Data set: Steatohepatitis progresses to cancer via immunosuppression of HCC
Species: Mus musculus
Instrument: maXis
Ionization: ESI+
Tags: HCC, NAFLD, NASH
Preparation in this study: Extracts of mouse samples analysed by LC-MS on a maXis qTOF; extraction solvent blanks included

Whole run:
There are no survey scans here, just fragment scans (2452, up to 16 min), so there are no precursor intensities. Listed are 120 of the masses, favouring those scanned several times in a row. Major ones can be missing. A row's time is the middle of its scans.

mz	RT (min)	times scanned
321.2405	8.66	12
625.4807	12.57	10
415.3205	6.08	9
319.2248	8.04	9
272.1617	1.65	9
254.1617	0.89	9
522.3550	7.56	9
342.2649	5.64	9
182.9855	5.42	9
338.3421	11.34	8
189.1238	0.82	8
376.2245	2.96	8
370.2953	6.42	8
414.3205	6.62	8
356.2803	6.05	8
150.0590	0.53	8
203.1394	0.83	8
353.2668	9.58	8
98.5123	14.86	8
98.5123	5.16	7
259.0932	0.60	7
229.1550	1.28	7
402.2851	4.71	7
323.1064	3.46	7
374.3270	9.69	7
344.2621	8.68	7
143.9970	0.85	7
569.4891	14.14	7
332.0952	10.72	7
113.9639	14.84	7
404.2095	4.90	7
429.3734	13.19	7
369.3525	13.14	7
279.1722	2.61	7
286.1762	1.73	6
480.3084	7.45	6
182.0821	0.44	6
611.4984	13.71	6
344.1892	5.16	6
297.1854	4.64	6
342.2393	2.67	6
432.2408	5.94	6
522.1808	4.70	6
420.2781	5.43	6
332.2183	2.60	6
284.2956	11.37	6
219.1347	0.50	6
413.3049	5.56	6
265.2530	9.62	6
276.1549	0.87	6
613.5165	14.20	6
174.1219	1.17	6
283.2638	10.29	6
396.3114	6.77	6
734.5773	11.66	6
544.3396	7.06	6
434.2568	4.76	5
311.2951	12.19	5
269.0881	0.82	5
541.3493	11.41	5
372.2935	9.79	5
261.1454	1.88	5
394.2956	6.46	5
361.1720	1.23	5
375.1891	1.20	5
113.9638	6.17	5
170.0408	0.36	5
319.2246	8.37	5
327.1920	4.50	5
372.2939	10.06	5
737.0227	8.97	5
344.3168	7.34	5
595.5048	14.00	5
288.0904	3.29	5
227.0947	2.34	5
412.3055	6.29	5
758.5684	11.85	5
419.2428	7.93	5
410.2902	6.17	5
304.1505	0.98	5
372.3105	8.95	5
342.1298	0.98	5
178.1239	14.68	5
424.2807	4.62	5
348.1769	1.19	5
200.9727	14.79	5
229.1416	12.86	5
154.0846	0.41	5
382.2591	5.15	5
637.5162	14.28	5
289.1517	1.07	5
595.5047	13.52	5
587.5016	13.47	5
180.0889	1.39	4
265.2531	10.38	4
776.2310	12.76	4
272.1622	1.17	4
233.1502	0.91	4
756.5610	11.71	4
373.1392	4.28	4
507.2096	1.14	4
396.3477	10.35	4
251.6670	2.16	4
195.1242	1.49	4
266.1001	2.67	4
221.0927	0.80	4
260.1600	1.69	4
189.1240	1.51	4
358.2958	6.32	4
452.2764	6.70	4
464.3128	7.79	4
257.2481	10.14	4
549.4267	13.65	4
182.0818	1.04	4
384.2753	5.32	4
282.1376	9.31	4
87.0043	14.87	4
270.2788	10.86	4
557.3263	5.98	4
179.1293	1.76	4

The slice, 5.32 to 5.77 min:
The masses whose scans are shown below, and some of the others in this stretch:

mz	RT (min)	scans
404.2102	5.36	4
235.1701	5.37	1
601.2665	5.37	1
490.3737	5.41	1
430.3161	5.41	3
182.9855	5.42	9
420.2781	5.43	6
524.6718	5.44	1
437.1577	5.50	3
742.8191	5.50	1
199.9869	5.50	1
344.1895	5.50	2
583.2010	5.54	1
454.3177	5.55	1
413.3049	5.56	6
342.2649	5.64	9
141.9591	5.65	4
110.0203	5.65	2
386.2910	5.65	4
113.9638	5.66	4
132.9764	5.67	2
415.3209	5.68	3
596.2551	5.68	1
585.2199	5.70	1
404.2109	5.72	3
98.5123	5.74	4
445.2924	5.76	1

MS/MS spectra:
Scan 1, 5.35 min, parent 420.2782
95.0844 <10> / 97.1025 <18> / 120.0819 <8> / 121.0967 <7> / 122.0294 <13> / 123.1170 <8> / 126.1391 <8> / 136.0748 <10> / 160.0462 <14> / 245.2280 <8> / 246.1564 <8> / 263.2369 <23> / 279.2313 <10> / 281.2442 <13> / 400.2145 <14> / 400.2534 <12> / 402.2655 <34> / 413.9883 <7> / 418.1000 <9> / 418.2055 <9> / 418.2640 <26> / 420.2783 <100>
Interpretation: Tentative composition C24H38NO5+. This scan alone may not settle the call.

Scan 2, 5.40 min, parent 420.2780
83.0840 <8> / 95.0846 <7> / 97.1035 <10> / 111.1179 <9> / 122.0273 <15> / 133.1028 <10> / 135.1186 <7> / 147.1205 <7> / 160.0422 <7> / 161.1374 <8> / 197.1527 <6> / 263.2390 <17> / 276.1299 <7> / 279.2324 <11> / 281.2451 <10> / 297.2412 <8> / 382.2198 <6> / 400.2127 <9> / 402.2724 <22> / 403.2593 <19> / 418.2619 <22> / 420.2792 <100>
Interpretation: Tentative composition C24H38NO5+. This scan alone may not settle the call.

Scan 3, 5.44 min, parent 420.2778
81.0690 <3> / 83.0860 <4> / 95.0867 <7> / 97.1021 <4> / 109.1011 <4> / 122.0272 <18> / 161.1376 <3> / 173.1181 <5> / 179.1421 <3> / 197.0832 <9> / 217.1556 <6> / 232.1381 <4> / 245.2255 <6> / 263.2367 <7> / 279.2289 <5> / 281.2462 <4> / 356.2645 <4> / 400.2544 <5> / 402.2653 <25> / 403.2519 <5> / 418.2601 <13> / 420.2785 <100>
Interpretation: Likely formula C21H41NO5S ([M+H]+, ion C21H42NO5S+). Confidence 0.78.
Peak assignments:
- m/z 81.0690 C6H9+
- m/z 83.0860 C6H11+
- m/z 95.0867 C7H11+
- m/z 97.1021 C7H13+
- m/z 109.1011 C8H13+
- m/z 122.0272 C3H8NO2S+
- m/z 161.1376 C9H21S+
- m/z 173.1181 C9H17O3+
- m/z 179.1421 C12H19O+
- m/z 197.0832 C7H17O4S+
- m/z 232.1381 C11H22NO2S+ (C10H20O3 lost)
- m/z 245.2255 C18H29+
- m/z 263.2367 C18H31O+
- m/z 281.2462 C18H33O2+ (C3H9NO3S lost)
- m/z 356.2645 C20H38NO2S+ (CH2O2 + H2O lost)
- m/z 402.2653 C21H40NO4S+ (H2O lost)
- m/z 403.2519 C21H39O5S+ (NH3 lost)
- m/z 420.2785 precursor

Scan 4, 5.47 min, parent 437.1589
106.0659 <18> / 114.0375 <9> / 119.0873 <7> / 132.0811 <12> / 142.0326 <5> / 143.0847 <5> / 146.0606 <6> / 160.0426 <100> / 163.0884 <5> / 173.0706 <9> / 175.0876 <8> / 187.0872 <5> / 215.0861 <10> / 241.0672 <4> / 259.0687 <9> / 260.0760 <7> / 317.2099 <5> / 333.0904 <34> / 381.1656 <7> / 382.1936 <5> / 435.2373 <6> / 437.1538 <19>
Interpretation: Fragments with one fitting formula: 132.0811 C9H10N+, 106.0659 C7H8N+. Tentative formulas, best first: C17H29N2O9S+ 0.16. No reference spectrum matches.

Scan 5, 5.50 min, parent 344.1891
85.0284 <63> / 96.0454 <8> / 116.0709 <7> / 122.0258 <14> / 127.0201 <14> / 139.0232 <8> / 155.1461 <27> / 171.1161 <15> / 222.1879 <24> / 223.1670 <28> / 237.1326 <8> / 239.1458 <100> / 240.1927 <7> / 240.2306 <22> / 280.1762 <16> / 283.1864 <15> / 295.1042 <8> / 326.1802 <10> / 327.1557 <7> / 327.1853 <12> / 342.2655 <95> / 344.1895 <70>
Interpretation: Likely formula C17H29NO4S ([M+H]+, ion C17H30NO4S+). This scan alone may not settle the call. Confidence 0.75.
Peak assignments:
- m/z 85.0284 C4H5O2+
- m/z 96.0454 C5H6NO+
- m/z 116.0709 C5H10NO2+
- m/z 122.0258 C3H8NO2S+
- m/z 127.0201 C6H7OS+
- m/z 171.1161 C13H15+
- m/z 223.1670 C14H23O2+ (C3H7NO2S lost)
- m/z 237.1326 C14H21OS+ (C3H9NO3 lost)
- m/z 239.1458 C14H23OS+ (C3H7NO3 lost)
- m/z 240.2306 C15H30NO+ (C2O3S lost)
- m/z 326.1802 C17H28NO3S+ (H2O lost)
- m/z 344.1895 precursor

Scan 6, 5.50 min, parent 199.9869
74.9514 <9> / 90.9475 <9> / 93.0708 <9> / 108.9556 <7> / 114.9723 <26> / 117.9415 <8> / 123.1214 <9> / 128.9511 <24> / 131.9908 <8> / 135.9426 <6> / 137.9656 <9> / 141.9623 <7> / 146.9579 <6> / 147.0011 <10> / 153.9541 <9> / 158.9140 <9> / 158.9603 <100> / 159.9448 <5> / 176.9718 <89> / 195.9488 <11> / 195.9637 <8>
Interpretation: Reads as inorganic or metal-containing ion. Confidence 0.80.

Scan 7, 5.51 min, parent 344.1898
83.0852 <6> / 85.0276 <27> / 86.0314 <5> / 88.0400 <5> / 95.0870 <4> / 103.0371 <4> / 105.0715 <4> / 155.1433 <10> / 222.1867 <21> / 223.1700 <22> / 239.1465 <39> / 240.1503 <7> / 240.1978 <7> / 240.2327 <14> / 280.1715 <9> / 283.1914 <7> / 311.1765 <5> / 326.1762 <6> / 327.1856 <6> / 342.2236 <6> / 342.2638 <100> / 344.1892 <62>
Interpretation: Likely formula C17H29NO4S ([M+H]+, ion C17H30NO4S+). This scan alone may not settle the call. Confidence 0.71.
Peak assignments:
- m/z 83.0852 C6H11+
- m/z 85.0276 C4H5O2+
- m/z 88.0400 C3H6NO2+
- m/z 95.0870 C7H11+
- m/z 105.0715 C8H9+
- m/z 155.1433 C10H19O+ (C7H11NO3S lost)
- m/z 222.1867 C14H24NO+ (C3H6O3S lost)
- m/z 223.1700 C14H23O2+ (C3H7NO2S lost)
- m/z 239.1465 C14H23OS+ (C3H7NO3 lost)
- m/z 240.1978 C14H26NO2+ (C3H4O2S lost)
- m/z 240.2327 C15H30NO+ (C2O3S lost)
- m/z 280.1715 C16H26NOS+ (CH2O2 + H2O lost)
- m/z 283.1914 C16H27O4+ (CH3NS lost)
- m/z 326.1762 C17H28NO3S+ (H2O lost)
- m/z 344.1892 precursor

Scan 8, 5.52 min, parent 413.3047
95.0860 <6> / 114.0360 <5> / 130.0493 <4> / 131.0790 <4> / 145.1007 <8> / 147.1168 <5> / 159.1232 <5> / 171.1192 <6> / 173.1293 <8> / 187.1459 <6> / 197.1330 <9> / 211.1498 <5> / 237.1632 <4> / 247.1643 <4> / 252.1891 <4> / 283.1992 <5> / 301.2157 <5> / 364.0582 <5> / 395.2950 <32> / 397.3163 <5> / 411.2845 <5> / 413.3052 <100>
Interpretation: The ion is C27H41O3+.

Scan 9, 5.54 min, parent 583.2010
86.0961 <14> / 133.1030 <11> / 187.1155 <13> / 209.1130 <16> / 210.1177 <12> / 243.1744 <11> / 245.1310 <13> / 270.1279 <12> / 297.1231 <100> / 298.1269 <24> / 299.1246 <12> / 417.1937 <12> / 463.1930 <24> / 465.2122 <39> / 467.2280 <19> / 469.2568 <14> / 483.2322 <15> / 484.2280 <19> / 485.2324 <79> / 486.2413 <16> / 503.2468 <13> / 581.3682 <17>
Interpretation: Precursor loses SO3 to 503.2468. Fragments with one fitting formula: 86.0961 C5H12N+. Formula: undetermined. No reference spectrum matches.

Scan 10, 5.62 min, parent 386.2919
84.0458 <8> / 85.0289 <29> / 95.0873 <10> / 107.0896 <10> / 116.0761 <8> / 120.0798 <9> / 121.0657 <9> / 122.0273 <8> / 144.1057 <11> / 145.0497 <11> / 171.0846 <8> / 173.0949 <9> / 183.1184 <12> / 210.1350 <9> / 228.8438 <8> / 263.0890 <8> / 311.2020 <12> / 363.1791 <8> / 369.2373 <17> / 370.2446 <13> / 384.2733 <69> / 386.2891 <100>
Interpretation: Tentative composition C21H40NO5+. This scan alone may not settle the call.

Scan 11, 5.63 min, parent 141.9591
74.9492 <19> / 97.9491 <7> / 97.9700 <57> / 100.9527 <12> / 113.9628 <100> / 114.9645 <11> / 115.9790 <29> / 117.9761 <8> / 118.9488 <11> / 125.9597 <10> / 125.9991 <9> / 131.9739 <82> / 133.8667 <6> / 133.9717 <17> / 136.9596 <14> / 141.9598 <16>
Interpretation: Reads as inorganic or metal-containing ion. Confidence 0.80.

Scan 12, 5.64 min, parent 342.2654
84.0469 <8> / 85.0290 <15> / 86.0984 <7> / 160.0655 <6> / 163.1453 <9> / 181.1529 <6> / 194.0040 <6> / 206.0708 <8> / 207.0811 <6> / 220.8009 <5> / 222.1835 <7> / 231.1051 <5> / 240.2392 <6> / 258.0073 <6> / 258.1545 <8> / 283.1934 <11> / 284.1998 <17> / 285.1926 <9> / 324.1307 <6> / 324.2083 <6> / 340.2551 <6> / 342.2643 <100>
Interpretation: Tentative composition C19H36NO4+. This scan alone may not settle the call.

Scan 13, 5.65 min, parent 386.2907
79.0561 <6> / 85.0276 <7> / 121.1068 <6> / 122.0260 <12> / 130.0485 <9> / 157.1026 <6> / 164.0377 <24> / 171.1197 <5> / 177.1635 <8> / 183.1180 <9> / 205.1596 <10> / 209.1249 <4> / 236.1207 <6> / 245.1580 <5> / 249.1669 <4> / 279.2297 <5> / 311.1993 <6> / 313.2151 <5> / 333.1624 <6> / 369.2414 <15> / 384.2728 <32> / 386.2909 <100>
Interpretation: Tentative composition C21H40NO5+. This scan alone may not settle the call.

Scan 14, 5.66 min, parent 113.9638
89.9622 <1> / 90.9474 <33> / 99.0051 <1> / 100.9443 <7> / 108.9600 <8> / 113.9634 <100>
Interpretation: Likely iron adduct ion: FeC2H4NO+. Confidence 0.96.

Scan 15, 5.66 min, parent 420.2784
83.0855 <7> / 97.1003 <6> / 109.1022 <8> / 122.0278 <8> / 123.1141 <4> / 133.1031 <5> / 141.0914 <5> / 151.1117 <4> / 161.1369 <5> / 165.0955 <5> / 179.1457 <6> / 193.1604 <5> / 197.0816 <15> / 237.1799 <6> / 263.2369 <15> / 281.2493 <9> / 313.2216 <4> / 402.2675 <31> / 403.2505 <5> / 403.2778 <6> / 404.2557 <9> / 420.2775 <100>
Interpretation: Tentative composition C24H38NO5+. This scan alone may not settle the call. Confidence 0.71.
Peak assignments:
- m/z 83.0855 C6H11+
- m/z 97.1003 C7H13+
- m/z 109.1022 C8H13+
- m/z 141.0914 C8H13O2+
- m/z 151.1117 C10H15O+
- m/z 193.1604 C13H21O+
- m/z 197.0816 C10H13O4+
- m/z 263.2369 C18H31O+ (C6H7NO4 lost)
- m/z 281.2493 C18H33O2+ (C6H5NO3 lost)
- m/z 402.2675 C24H36NO4+ (H2O lost)
- m/z 403.2505 C24H35O5+ (NH3 lost)
- m/z 420.2775 precursor

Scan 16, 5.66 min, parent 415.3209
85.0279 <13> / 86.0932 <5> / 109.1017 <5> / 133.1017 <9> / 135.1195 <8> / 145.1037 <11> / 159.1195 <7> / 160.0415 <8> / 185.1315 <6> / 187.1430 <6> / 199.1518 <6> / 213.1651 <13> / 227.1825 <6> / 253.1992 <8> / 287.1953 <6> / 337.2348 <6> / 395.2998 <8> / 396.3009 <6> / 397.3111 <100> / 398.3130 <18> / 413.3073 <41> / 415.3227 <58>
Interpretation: The ion is C27H43O3+. Confidence 0.99. Class: Steroids and steroid derivatives.
Peak assignments:
- m/z 85.0279 C4H5O2+
- m/z 109.1017 C8H13+
- m/z 133.1017 C10H13+
- m/z 185.1315 C14H17+
- m/z 213.1651 C16H21+
- m/z 397.3111 C27H41O2+ (H2O lost)
- m/z 415.3227 precursor

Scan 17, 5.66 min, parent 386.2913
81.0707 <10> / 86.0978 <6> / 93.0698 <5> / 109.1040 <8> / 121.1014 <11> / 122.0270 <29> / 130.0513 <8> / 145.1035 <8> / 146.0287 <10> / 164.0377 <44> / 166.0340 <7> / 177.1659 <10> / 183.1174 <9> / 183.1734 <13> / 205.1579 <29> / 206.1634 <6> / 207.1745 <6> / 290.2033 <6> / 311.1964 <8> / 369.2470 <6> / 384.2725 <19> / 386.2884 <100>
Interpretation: Tentative composition C21H40NO5+. This scan alone may not settle the call.

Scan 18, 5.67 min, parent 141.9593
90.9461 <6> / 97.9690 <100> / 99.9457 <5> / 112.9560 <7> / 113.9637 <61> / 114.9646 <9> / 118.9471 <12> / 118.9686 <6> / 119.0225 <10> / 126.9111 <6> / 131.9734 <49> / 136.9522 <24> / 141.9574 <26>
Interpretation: Reads as inorganic or metal-containing ion. Confidence 0.80.

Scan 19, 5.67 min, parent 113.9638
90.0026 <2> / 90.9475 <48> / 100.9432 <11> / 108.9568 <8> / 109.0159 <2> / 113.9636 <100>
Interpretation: Likely iron adduct ion: FeC2H4NO+. Confidence 0.96.

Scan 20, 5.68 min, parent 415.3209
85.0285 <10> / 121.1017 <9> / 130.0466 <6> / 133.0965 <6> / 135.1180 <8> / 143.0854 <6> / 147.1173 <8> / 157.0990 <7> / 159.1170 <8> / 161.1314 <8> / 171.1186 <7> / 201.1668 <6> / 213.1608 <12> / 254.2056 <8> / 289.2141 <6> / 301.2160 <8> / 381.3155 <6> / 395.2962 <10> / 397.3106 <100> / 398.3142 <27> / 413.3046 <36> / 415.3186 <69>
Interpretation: The ion is C27H43O3+. Confidence 1.00. Class: Steroids and steroid derivatives.
Peak assignments:
- m/z 85.0285 C4H5O2+
- m/z 121.1017 C9H13+
- m/z 135.1180 C10H15+
- m/z 143.0854 C11H11+
- m/z 147.1173 C11H15+
- m/z 159.1170 C12H15+
- m/z 161.1314 C12H17+
- m/z 171.1186 C13H15+
- m/z 289.2141 C19H29O2+ (C8H14O lost)
- m/z 301.2160 C20H29O2+ (C7H14O lost)
- m/z 397.3106 C27H41O2+ (H2O lost)
- m/z 415.3186 precursor

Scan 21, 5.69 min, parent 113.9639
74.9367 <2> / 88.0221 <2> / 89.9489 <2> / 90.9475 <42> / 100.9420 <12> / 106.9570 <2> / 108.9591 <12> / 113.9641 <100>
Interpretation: Likely iron adduct ion: FeC2H4NO+. Confidence 0.96.

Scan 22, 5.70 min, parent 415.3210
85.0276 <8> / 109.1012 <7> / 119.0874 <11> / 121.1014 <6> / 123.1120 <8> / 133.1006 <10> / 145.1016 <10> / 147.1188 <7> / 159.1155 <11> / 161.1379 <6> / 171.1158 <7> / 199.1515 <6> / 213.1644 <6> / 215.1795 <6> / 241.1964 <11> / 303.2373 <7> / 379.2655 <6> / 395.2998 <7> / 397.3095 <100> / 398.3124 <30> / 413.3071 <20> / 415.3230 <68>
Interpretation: The ion is C27H43O3+. Confidence 1.00. Class: Steroids and steroid derivatives.
Peak assignments:
- m/z 85.0276 C4H5O2+
- m/z 109.1012 C8H13+
- m/z 121.1014 C9H13+
- m/z 133.1006 C10H13+
- m/z 145.1016 C11H13+
- m/z 159.1155 C12H15+
- m/z 171.1158 C13H15+
- m/z 213.1644 C16H21+
- m/z 215.1795 C16H23+
- m/z 241.1964 C18H25+ (C9H18O3 lost)
- m/z 397.3095 C27H41O2+ (H2O lost)
- m/z 415.3230 precursor

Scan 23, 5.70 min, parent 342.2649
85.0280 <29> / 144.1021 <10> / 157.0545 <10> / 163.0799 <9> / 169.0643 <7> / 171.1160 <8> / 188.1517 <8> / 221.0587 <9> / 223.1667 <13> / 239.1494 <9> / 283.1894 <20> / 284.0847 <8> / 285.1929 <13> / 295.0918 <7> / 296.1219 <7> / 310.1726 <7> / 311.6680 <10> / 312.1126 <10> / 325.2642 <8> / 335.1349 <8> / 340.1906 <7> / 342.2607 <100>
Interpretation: Fragments are those of a acylcarnitine. Mass fits CAR 12:1, C19H35NO4, as [M+H]+.
Peak assignments:
- m/z 85.0280 C4H5O2+
- m/z 144.1021 C7H14NO2+ (C12H22O2 lost)
- m/z 171.1160 C13H15+
- m/z 283.1894 C16H27O4+ (C3H9N lost)
- m/z 342.2607 precursor

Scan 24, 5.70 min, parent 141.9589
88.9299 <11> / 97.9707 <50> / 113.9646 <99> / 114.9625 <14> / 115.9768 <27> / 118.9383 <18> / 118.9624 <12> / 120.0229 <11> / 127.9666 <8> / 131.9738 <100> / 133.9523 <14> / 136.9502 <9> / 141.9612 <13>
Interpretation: Reads as inorganic or metal-containing ion. Confidence 0.80.

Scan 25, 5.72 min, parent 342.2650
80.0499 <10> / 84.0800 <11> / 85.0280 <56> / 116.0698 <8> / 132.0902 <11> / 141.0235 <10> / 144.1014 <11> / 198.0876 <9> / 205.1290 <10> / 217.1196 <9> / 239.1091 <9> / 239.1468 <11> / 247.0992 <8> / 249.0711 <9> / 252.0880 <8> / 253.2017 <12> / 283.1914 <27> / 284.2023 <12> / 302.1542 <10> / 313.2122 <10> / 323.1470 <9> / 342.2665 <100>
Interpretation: [M+H]+ of CAR 12:1, C19H35NO4 (rule-based lipid annotation).
Peak assignments:
- m/z 80.0499 C5H6N+
- m/z 84.0800 C5H10N+
- m/z 85.0280 C4H5O2+
- m/z 116.0698 C5H10NO2+
- m/z 144.1014 C7H14NO2+ (C12H22O2 lost)
- m/z 283.1914 C16H27O4+ (C3H9N lost)
- m/z 342.2665 precursor

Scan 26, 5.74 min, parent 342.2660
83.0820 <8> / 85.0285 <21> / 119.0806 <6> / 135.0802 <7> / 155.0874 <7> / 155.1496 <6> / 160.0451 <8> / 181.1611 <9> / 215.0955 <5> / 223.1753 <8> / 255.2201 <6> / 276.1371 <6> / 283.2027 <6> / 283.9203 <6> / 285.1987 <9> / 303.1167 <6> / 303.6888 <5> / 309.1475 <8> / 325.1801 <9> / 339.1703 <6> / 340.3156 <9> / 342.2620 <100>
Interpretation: The ion is C19H36NO4+. This scan alone may not settle the call.

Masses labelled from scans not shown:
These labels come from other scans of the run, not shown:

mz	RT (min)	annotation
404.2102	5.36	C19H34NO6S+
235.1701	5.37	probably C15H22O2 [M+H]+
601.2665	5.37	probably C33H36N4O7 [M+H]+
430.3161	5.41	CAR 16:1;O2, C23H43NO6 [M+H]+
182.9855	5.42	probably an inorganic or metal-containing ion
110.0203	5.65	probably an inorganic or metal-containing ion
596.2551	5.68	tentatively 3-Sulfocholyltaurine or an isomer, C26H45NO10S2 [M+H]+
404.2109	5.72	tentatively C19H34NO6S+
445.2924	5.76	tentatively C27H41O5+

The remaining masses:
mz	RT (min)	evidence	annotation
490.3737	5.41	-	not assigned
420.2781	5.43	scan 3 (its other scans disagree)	probably C21H41NO5S [M+H]+
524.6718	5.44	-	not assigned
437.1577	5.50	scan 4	not assigned
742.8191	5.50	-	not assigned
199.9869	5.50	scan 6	probably an inorganic or metal-containing ion
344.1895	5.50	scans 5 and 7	probably C17H29NO4S [M+H]+
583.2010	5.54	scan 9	not assigned
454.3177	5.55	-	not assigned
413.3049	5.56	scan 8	probably C27H41O3+
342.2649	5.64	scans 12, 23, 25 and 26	CAR 12:1, C19H35NO4 [M+H]+
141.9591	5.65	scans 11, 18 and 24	probably an inorganic or metal-containing ion
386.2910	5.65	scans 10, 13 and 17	tentatively C21H40NO5+
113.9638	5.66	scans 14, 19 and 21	probably an iron adduct ion
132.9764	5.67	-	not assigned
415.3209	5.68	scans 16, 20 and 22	C27H43O3+
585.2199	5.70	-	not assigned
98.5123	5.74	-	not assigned